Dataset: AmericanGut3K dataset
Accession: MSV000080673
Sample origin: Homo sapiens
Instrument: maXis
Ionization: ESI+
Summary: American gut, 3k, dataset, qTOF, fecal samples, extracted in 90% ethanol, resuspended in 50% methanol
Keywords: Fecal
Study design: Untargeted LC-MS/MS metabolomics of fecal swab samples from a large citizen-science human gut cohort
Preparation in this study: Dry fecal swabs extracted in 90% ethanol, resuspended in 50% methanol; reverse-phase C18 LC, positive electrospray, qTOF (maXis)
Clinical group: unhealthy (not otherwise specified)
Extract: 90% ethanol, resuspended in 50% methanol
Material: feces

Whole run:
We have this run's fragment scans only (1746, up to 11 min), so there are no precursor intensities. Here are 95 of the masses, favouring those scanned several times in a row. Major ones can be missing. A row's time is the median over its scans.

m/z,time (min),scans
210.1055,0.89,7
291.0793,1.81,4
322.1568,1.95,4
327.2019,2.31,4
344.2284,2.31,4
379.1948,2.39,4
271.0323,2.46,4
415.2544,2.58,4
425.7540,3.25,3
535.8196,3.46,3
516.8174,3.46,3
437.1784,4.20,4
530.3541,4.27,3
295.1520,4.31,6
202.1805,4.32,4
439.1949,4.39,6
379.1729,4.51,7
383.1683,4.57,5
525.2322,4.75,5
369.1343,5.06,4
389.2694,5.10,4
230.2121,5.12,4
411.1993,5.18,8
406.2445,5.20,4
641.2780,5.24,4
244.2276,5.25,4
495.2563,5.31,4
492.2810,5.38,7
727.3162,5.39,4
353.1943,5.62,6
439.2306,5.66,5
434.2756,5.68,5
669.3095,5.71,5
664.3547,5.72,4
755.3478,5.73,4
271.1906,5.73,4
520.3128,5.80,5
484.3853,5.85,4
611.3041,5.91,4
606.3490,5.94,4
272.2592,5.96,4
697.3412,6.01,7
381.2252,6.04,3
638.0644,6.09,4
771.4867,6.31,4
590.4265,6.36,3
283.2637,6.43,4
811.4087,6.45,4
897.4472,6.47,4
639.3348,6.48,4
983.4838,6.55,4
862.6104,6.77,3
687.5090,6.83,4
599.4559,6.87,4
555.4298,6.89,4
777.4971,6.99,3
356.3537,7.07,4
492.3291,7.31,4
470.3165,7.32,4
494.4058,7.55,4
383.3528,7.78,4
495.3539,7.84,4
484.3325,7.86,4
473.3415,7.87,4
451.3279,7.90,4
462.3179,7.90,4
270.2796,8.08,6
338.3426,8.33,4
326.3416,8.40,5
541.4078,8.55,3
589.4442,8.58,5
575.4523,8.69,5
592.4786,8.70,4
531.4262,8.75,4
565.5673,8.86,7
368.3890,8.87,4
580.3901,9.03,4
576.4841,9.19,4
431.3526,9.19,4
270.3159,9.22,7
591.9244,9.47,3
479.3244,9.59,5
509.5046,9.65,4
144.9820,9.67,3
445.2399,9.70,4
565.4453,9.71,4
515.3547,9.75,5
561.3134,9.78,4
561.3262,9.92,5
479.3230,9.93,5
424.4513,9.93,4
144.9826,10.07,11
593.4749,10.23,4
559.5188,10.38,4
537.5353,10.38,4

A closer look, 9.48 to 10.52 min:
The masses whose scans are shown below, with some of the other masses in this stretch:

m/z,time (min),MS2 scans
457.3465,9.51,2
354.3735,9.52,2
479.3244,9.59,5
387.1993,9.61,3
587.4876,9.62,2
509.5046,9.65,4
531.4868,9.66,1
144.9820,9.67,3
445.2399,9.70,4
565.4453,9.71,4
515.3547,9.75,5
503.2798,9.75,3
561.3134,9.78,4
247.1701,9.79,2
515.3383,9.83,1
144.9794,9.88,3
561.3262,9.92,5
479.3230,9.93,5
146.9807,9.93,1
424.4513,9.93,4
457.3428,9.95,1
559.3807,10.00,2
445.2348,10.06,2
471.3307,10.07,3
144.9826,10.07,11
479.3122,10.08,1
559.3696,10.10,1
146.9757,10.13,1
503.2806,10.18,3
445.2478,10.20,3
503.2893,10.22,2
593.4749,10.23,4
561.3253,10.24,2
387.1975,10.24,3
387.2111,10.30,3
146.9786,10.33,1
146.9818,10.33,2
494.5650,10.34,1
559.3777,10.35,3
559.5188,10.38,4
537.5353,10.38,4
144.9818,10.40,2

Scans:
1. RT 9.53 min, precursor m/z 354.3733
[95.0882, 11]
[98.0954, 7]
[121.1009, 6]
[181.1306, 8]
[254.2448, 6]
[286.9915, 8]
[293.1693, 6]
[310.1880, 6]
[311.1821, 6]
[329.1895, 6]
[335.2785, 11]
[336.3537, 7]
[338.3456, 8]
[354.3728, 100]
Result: Tentative composition C23H48NO+. A better scan would help confirm this.

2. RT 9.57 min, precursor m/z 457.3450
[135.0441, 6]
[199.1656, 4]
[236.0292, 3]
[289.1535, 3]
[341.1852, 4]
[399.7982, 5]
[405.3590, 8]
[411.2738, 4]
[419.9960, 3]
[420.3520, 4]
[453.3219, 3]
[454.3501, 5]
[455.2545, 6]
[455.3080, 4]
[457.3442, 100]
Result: Tentative composition C28H45N2O3+. A better scan would help confirm this.

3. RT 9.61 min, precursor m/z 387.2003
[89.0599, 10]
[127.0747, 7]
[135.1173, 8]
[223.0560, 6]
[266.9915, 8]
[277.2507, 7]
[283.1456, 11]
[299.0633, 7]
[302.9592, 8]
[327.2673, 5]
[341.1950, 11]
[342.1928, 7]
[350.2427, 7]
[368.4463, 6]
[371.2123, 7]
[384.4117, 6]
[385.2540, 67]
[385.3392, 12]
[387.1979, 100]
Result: Mass differences fit CH2O2 to 341.1950. Fragments with one fitting formula: 135.1173 C10H15+, 89.0599 C4H9O2+. No confident formula. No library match.

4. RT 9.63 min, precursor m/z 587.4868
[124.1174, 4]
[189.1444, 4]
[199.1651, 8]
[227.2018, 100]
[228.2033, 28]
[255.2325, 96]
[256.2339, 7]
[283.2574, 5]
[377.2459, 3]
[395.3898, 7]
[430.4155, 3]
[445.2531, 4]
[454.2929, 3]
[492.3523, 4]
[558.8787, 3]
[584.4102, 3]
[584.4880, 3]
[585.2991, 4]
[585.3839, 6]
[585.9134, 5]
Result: Tentative composition C34H67O7+. A better scan would help confirm this.

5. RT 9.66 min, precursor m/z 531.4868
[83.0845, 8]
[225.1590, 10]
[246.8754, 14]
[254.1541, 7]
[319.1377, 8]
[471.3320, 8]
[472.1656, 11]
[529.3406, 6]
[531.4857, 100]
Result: Composition C32H64N2NaO2+; not identified further. This ion alone may not settle the call.

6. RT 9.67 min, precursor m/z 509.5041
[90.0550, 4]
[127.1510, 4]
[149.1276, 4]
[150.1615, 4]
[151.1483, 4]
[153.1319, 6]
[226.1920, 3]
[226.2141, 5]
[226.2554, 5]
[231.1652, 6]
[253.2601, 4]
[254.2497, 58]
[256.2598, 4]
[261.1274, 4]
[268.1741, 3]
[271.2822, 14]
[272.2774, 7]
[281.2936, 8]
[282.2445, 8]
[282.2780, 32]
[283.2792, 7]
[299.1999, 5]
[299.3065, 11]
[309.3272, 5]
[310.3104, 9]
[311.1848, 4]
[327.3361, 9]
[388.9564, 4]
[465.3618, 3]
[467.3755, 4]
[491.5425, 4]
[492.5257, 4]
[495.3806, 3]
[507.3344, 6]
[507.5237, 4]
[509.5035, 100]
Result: Tentative composition C32H65N2O2+. A better scan would help confirm this.

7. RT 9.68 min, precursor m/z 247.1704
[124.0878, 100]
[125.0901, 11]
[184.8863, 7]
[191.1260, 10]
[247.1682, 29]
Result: Tentative composition C16H23O2+. A better scan would help confirm this.

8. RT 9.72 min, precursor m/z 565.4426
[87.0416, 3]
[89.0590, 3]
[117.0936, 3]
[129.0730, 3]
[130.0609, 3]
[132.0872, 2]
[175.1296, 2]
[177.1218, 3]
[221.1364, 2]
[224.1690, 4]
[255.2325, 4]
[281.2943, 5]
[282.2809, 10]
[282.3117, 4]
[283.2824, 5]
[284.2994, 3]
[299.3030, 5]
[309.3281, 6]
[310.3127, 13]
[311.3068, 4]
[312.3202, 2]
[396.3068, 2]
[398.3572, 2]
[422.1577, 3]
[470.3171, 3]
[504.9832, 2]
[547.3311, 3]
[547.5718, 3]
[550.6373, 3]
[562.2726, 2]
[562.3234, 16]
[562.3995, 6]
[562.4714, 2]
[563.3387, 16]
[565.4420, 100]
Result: Tentative composition C32H62NaO6+. This ion alone may not settle the call.

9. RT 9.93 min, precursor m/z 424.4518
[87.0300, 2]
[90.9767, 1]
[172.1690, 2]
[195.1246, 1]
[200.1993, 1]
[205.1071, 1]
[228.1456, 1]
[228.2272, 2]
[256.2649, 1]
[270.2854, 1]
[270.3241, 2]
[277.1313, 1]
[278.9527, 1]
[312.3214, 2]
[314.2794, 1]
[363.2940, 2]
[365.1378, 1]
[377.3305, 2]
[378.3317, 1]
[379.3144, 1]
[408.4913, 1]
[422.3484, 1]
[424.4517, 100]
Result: Tentative composition C28H58NO+. A better scan would help confirm this.

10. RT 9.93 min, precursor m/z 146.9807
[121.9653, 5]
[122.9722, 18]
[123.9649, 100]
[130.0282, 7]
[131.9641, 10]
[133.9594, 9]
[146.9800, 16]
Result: Likely inorganic or metal-containing ion.

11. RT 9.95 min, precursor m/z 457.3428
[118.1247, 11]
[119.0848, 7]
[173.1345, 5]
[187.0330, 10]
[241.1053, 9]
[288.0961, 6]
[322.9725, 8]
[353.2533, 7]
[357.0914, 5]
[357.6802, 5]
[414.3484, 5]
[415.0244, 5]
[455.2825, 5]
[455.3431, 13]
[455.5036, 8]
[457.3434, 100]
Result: Tentative composition C28H45N2O3+. A better scan would help confirm this.

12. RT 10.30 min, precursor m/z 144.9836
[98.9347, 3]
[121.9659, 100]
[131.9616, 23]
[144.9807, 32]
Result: Tentative composition C5H2N2NaS+. A better scan would help confirm this. Much of the strong signal is not assigned to this ion.

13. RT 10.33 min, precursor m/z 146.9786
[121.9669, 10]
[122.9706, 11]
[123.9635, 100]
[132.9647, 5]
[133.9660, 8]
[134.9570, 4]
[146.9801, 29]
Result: Likely inorganic or metal-containing ion.

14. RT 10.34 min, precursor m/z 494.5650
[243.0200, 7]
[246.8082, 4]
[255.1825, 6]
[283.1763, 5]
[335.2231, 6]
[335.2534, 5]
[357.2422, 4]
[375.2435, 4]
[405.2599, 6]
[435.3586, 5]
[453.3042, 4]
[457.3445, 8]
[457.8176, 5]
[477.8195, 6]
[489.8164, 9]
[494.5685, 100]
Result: Tentative composition C34H72N+. A better scan would help confirm this.

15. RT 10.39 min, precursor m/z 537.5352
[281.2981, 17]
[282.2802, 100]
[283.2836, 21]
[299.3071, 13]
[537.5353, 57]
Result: [M+H]+ of C34H68N2O2; a weak lead is N-[2-(hexadecanoylamino)ethyl]hexadecanamide, CCCCCCCCCCCCCCCC(=O)NCCNC(=O)CCCCCCCCCCCCCCC or something close to it. Class: Fatty Acyls. A better scan would help confirm this.
Peak formulas, by exact mass:
  282.2802: C18H36NO+
  537.5353: C34H69N2O2+ (precursor)

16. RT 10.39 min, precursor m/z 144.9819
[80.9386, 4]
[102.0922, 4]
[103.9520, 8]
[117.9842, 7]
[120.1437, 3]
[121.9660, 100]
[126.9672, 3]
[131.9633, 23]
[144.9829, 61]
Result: Likely inorganic or metal-containing ion.

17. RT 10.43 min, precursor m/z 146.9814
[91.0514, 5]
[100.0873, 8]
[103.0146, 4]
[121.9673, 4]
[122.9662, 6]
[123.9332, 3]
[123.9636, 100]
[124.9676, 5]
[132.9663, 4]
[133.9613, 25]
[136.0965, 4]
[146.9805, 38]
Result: Likely inorganic or metal-containing ion.

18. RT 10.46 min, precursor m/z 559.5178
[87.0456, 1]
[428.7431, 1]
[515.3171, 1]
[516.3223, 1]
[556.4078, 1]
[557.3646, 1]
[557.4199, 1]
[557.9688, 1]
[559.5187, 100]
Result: Elutes with scan 15, and the two masses fit one molecule, C34H68N2O2, as [M+H]+ there and [M+Na]+ here. The ion is then C34H68N2NaO2+.

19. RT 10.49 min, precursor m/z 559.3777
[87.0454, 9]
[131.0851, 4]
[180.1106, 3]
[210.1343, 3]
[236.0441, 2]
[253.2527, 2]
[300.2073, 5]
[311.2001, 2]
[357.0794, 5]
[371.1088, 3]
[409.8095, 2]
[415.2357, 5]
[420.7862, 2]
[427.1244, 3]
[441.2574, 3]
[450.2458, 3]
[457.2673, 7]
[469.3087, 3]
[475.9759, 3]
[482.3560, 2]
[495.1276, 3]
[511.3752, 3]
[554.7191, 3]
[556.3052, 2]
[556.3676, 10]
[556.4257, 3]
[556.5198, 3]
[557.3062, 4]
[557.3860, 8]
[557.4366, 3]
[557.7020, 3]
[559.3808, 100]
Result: Mass differences fit CH4S to 511.3752. Fragments with one fitting formula: 131.0851 C10H11+. No confident formula. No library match.

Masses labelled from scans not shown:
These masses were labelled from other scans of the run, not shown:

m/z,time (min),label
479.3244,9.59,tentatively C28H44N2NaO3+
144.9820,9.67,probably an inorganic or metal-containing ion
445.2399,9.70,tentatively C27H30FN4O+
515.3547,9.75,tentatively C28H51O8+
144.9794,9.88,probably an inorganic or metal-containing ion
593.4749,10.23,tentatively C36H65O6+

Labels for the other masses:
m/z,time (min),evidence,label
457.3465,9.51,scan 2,tentatively C28H45N2O3+
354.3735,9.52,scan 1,tentatively C23H48NO+
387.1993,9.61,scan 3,unknown
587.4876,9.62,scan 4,tentatively C34H67O7+
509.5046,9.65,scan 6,tentatively C32H65N2O2+
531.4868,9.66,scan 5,probably C32H64N2NaO2+
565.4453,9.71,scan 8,tentatively C32H62NaO6+
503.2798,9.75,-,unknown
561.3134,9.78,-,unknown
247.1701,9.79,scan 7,tentatively C16H23O2+
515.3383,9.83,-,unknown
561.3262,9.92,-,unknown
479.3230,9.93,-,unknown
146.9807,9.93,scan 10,probably an inorganic or metal-containing ion
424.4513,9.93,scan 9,tentatively C28H58NO+
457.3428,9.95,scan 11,tentatively C28H45N2O3+
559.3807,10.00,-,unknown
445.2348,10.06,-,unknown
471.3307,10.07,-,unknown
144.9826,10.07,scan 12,tentatively C5H2N2NaS+ (the spectrum may be mixed)
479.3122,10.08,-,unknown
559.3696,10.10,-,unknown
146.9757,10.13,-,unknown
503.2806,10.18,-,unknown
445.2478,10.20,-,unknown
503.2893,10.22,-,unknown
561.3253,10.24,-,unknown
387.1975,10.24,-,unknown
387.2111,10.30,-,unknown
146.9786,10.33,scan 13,probably an inorganic or metal-containing ion
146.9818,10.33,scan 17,probably an inorganic or metal-containing ion
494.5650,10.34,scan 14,tentatively C34H72N+
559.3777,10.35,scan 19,unknown
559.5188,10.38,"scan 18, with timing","probably [M+Na]+ of the molecule that gives 537.5353 (tentatively N-[2-(hexadecanoylamino)ethyl]hexadecanamide or an isomer), usually a lab contaminant"
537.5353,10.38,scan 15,"tentatively N-[2-(hexadecanoylamino)ethyl]hexadecanamide or an isomer, C34H68N2O2 [M+H]+, usually a lab contaminant"
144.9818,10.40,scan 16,probably an inorganic or metal-containing ion

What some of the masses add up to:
- At 10.38 min, 2 masses probably come from one molecule, tentatively N-[2-(hexadecanoylamino)ethyl]hexadecanamide or an isomer (C34H68N2O2), usually a lab contaminant: 537.5353 [M+H]+ and 559.5188 [M+Na]+.